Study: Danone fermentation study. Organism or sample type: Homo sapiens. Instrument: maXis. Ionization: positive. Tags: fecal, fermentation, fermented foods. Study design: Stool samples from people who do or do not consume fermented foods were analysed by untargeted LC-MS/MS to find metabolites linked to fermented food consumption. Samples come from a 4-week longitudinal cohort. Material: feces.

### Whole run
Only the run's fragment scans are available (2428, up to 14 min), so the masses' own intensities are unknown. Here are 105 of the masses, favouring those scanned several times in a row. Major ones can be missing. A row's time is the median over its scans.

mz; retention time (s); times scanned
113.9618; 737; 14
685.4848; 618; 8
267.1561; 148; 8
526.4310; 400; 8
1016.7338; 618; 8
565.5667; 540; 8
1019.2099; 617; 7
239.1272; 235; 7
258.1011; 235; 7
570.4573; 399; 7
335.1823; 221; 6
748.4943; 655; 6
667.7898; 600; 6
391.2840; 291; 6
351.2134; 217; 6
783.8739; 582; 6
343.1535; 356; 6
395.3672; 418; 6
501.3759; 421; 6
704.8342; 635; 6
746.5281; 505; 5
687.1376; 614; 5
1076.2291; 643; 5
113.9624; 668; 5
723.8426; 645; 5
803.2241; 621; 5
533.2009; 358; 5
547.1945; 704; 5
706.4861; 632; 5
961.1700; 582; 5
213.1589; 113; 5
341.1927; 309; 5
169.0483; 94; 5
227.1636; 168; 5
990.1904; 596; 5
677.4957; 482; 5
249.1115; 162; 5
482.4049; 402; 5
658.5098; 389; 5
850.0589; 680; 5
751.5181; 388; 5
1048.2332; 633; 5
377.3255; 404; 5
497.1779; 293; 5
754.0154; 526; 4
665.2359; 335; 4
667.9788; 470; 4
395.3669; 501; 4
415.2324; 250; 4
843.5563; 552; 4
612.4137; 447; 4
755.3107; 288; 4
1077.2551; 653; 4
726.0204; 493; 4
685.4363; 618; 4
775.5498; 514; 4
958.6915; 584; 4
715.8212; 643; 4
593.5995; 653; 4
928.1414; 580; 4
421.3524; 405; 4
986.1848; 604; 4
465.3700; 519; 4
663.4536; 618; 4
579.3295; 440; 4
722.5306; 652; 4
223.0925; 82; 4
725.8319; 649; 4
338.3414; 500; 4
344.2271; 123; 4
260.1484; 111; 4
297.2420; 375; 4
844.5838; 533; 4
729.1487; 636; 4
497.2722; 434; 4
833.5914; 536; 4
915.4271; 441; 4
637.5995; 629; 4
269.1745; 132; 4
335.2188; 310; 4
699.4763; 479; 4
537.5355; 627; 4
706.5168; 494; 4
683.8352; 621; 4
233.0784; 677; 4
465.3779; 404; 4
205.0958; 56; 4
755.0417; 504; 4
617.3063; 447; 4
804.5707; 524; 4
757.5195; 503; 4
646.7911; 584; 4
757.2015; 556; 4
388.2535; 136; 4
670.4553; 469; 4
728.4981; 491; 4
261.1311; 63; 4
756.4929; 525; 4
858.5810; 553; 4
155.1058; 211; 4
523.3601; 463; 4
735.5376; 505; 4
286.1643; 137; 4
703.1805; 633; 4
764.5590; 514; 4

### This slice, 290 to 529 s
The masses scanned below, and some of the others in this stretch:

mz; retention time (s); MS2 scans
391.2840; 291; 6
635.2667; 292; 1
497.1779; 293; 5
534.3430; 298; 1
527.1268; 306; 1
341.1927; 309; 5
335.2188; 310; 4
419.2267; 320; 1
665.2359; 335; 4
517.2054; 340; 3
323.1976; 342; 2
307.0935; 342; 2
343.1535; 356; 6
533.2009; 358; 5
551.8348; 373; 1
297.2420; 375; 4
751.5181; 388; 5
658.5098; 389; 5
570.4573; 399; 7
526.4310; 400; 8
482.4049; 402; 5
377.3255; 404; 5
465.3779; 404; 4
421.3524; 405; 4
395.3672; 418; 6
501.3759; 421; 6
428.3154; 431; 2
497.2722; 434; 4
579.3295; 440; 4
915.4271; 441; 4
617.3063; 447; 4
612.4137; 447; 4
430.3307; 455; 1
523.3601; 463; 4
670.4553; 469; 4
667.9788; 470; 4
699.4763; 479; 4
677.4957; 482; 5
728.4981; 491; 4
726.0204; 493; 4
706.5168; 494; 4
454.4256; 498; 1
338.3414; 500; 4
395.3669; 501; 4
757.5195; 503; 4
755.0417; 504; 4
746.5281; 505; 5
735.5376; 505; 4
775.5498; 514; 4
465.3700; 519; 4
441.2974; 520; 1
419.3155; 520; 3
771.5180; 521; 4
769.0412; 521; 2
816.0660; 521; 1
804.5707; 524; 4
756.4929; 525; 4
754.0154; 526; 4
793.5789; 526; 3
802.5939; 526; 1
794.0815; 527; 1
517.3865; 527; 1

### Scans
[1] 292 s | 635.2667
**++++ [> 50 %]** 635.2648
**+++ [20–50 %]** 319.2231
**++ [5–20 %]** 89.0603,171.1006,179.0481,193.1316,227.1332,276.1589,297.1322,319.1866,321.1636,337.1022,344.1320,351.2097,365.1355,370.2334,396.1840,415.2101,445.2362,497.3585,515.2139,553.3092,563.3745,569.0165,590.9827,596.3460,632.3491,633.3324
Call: Tentative composition C30H44NaO13+.

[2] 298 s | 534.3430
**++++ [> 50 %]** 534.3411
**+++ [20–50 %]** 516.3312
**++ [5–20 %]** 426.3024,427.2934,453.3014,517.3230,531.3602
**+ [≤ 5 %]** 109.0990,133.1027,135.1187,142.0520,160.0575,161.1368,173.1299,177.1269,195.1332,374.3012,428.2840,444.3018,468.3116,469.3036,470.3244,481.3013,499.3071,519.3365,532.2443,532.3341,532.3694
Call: Losses from the precursor: H2O to 516.3312, CH2O2 + H2O to 470.3244. Formula: undetermined. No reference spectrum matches.

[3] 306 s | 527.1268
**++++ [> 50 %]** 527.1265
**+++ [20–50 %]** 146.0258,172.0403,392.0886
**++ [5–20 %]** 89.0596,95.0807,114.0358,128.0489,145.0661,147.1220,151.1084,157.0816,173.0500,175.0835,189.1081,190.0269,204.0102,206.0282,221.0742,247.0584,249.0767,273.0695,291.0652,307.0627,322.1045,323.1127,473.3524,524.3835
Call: Small ions: 128.0489 C9H6N+, 89.0596 C4H9O2+. Formula: undetermined. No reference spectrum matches.

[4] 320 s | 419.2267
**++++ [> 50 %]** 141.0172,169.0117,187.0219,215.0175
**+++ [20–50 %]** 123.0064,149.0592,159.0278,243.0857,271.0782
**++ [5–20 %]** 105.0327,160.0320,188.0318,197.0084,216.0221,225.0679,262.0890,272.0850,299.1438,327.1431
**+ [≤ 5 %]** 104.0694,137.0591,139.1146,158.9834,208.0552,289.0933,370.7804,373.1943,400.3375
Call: Likely formula C20H34O9 ([M+H]+, ion C20H35O9+). Likely class: Carboxylic acids and derivatives.
Peaks: m/z 243.0857 C11H15O6+ | m/z 215.0175 C8H7O7+ | m/z 187.0219 C7H7O6+ | m/z 169.0117 C7H5O5+ | m/z 159.0278 C6H7O5+ | m/z 149.0592 C9H9O2+ | m/z 141.0172 C6H5O4+ | m/z 137.0591 C8H9O2+ | m/z 105.0327 C7H5O+

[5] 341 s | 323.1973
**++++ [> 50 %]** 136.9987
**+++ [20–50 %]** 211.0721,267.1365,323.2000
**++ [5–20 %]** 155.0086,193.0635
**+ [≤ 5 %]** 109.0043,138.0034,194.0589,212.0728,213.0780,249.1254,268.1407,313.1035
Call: Tentative composition C15H32O5P+. A better scan would help confirm this.
Peaks: m/z 323.2000 precursor | m/z 211.0721 C7H16O5P+ | m/z 155.0086 C3H8O5P+ | m/z 136.9987 C3H6O4P+
Candidates for C15H31O5P [M+H]+, with the chance of each: 0.16 (1-dodecoxy-1-oxopropan-2-yl)phosphonic acid, CCCCCCCCCCCCOC(=O)C(C)P(=O)(O)O | 0.04 butyl 3-dibutoxyphosphorylpropanoate, CCCCOC(=O)CCP(=O)(OCCCC)OCCCC | 0.03 (3-dodecoxy-3-oxopropyl)phosphonic acid, CCCCCCCCCCCCOC(=O)CCP(=O)(O)O | 0.03 butyl 3-[bis[(2-methylpropan-2-yl)oxy]phosphoryl]propanoate, CCCCOC(=O)CCP(=O)(OC(C)(C)C)OC(C)(C)C | 0.74 something else

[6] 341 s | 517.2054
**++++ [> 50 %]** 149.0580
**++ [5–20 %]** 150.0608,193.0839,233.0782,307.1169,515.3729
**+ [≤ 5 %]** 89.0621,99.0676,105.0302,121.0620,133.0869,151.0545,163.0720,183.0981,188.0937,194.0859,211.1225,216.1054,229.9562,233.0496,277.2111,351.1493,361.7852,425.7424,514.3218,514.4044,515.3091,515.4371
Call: Tentative composition C27H33O10+. A better scan would help confirm this.
Peaks: m/z 307.1169 C16H19O6+ | m/z 193.0839 C11H13O3+ | m/z 149.0580 C9H9O2+

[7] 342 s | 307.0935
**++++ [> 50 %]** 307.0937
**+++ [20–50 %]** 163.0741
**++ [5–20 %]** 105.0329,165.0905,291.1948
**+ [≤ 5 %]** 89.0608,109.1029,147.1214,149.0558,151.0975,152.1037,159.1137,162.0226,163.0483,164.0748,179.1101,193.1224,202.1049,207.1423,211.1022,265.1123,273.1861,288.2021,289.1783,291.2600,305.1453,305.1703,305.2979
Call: Likely formula C17H16O4 ([M+Na]+, ion C17H16NaO4+).
Peaks: m/z 307.0937 precursor | m/z 165.0905 C10H13O2+ | m/z 163.0741 C10H11O2+ | m/z 149.0558 C7H10NaO2+ | m/z 105.0329 C7H5O+
Candidates for C17H16O4 [M+Na]+, with the chance of each: 0.33 CC(COC(=O)c1ccccc1)OC(=O)c1ccccc1 | 0.13 3-benzoyloxypropyl benzoate, O=C(OCCCOC(=O)c1ccccc1)c1ccccc1 | 0.03 propyl 4-benzoyloxybenzoate, CCCOC(=O)c1ccc(OC(=O)c2ccccc2)cc1 | 0.51 something else

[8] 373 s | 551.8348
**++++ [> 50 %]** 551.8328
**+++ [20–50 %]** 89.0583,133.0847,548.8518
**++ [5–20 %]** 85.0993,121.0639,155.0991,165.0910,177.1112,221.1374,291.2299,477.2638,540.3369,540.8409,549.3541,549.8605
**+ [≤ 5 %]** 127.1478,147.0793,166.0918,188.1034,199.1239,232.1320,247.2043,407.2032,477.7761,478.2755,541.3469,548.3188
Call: Small ions: 165.0910 C10H13O2+, 127.1478 C9H19+. Formula: undetermined. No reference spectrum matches.

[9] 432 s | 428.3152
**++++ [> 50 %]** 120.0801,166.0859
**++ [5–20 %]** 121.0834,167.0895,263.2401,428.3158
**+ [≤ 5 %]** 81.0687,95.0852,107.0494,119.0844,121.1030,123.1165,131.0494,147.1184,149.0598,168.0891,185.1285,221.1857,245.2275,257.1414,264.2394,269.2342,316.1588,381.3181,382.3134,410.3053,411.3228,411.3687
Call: [M+H]+ of FA 18:2 amide of phenylalanine, C27H41NO3; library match, given at the level the spectrum supports.
Peaks: m/z 428.3158 precursor | m/z 410.3053 C27H40NO2+ | m/z 166.0859 C9H12NO2+ | m/z 149.0598 C9H9O2+ | m/z 131.0494 C9H7O+ | m/z 123.1165 C9H15+ | m/z 120.0801 C8H10N+ | m/z 95.0852 C7H11+ | m/z 81.0687 C6H9+

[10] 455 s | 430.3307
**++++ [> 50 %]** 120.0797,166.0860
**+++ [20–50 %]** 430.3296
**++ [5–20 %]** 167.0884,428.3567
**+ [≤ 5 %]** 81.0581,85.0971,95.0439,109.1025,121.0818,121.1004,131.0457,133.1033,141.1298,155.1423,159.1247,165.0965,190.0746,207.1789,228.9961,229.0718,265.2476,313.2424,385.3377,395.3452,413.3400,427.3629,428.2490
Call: Likely formula C27H43NO3 ([M+H]+, ion C27H44NO3+). Likely class: Carboxylic acids and derivatives.
Peaks: m/z 430.3296 precursor | m/z 166.0860 C9H12NO2+ | m/z 121.1004 C9H13+ | m/z 120.0797 C8H10N+

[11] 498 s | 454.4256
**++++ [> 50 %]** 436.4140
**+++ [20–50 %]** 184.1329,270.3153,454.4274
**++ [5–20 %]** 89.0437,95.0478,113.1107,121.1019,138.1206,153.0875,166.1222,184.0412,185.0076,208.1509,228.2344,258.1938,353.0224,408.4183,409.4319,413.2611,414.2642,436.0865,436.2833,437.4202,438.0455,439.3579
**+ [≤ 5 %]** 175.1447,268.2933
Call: The ion is C28H56NO3+.
Peaks: m/z 454.4274 precursor | m/z 436.4140 C28H54NO2+ | m/z 408.4183 C27H54NO+ | m/z 270.3153 C18H40N+ | m/z 184.1329 C10H18NO2+ | m/z 166.1222 C10H16NO+ | m/z 95.0478 C6H7O+

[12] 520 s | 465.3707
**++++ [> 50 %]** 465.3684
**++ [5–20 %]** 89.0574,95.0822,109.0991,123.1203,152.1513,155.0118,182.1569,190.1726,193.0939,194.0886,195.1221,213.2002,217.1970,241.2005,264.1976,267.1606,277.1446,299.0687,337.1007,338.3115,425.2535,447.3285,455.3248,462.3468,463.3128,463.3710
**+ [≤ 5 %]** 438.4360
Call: Tentative composition C30H50NaO2+. A better scan would help confirm this.

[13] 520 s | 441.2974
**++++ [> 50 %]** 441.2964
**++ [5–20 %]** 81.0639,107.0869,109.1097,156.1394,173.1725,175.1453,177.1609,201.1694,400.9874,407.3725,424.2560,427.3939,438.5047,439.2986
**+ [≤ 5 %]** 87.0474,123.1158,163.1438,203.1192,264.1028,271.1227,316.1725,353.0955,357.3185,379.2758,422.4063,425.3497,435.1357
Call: Tentative composition C26H42NaO4+. A better scan would help confirm this.

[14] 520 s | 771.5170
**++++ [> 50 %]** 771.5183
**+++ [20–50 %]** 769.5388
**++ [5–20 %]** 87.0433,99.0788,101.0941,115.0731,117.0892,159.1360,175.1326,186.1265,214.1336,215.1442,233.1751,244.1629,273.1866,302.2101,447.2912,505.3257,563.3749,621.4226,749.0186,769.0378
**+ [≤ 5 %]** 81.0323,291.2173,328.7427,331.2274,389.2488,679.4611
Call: Small ions: 87.0433 C4H7O2+. Formula: undetermined. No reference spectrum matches.

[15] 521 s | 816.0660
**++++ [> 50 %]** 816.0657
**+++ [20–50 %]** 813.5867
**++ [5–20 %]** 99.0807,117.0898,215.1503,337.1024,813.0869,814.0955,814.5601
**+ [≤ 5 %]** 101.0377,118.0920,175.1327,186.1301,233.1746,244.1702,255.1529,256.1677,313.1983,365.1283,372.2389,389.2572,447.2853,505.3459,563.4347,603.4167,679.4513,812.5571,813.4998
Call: Small ions: 101.0377 C8H5+, 99.0807 C6H11O+. Formula: undetermined. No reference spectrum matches.

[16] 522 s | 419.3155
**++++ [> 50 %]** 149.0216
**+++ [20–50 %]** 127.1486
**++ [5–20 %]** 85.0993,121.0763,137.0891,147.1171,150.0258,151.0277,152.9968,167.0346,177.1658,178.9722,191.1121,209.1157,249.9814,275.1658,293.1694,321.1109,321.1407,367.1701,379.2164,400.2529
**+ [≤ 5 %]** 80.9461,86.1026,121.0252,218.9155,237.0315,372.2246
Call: The ion is C26H43O4+.
Peaks: m/z 209.1157 C12H17O3+ | m/z 149.0216 C8H5O3+ | m/z 147.1171 C11H15+
Candidates for C26H42O4 [M+H]+, with the chance of each: 0.22 Diisononyl phthalate, CC(C)CCCCCCOC(=O)c1ccccc1C(=O)OCCCCCCC(C)C | 0.05 dinonan-3-yl benzene-1,2-dicarboxylate, CCCCCCC(CC)OC(=O)c1ccccc1C(=O)OC(CC)CCCCCC | 0.05 bis(4,5-dimethylheptyl) benzene-1,2-dicarboxylate, CCC(C)C(C)CCCOC(=O)c1ccccc1C(=O)OCCCC(C)C(C)CC | 0.68 something else

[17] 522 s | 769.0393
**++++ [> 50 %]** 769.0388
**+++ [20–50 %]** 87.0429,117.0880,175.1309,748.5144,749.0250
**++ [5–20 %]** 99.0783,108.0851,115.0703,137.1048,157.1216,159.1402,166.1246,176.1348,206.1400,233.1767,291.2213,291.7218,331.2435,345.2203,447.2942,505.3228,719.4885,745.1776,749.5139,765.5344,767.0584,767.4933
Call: Small ions: 157.1216 C9H17O2+, 87.0429 C4H7O2+. Formula: undetermined. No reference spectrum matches.

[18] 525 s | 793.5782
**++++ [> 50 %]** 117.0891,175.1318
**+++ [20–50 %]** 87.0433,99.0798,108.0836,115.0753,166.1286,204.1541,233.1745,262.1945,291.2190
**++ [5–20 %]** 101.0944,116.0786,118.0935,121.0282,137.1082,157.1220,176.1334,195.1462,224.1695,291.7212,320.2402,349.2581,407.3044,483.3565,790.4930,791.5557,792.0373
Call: Small ions: 157.1220 C9H17O2+, 115.0753 C6H11O2+, 87.0433 C4H7O2+. Formula: undetermined. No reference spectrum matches.

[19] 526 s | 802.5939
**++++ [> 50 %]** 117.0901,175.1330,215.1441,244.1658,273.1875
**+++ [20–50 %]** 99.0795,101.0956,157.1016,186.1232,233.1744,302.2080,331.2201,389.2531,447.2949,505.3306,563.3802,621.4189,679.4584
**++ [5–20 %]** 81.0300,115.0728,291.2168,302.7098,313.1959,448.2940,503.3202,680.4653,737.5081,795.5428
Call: Small ions: 101.0956 C6H13O+. Formula: undetermined. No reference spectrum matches.

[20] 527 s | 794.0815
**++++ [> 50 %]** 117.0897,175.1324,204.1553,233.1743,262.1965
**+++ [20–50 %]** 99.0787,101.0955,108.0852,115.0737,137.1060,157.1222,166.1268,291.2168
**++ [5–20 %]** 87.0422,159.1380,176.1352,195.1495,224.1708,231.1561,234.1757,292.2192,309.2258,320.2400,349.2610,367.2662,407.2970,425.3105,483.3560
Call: Small ions: 159.1380 C9H19O2+, 157.1222 C9H17O2+, 137.1060 C8H13N2+. Formula: undetermined. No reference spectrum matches.

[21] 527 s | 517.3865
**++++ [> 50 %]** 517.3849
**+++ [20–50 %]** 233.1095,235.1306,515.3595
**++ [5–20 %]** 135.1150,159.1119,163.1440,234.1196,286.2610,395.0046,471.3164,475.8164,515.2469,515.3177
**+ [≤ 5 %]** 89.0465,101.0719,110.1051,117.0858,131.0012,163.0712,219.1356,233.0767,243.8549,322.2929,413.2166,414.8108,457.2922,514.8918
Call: Tentative composition C30H54NaO5+. A better scan would help confirm this.

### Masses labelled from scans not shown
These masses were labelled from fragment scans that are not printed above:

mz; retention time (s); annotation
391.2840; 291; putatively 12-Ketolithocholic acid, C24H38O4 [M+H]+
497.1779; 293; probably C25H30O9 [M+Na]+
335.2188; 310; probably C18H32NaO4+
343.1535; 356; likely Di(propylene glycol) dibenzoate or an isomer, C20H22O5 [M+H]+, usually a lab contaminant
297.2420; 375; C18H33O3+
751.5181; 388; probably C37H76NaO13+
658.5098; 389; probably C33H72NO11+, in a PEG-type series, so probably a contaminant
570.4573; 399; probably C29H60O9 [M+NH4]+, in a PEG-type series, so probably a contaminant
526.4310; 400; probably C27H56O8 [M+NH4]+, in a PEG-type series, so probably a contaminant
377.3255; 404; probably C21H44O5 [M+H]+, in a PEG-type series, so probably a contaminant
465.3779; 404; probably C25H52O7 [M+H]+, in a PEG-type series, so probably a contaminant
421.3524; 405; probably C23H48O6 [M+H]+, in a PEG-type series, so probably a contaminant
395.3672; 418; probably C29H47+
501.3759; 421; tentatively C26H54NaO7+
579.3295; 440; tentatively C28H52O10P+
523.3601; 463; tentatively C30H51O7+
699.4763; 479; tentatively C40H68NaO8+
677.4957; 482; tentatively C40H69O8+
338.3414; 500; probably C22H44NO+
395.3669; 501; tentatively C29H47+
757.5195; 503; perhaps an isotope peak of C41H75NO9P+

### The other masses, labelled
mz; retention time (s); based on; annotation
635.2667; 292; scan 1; tentatively C30H44NaO13+
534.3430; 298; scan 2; unknown
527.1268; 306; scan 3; unknown
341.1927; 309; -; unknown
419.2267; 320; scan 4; probably C20H34O9 [M+H]+
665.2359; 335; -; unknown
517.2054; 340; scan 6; tentatively C27H33O10+
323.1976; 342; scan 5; tentatively C15H32O5P+
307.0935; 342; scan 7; probably C17H16O4 [M+Na]+
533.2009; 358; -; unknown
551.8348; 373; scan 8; unknown
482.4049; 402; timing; probably [M+NH4]+ of the molecule that gives 465.3779 (C25H52O7), in a PEG-type series, so probably a contaminant
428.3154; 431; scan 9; putatively FA 18:2 amide of phenylalanine, C27H41NO3 [M+H]+
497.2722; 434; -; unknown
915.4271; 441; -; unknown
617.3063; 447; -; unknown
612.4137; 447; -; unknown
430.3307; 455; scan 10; probably C27H43NO3 [M+H]+
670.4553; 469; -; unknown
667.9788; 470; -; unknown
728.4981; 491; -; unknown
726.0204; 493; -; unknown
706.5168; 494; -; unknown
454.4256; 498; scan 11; C28H56NO3+
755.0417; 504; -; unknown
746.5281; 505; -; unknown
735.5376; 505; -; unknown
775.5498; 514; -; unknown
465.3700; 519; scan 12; tentatively C30H50NaO2+
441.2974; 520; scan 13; tentatively C26H42NaO4+
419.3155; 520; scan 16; C26H43O4+
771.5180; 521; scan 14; unknown
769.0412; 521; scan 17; unknown
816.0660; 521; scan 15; unknown
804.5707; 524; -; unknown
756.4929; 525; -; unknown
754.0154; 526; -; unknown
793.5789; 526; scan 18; unknown
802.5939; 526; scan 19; unknown
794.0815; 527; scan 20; unknown
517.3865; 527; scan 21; tentatively C30H54NaO5+

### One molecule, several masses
- At 404 s, 2 masses probably come from one molecule, C25H52O7, in a PEG-type series, so probably a contaminant: 465.3779 [M+H]+ and 482.4049 [M+NH4]+.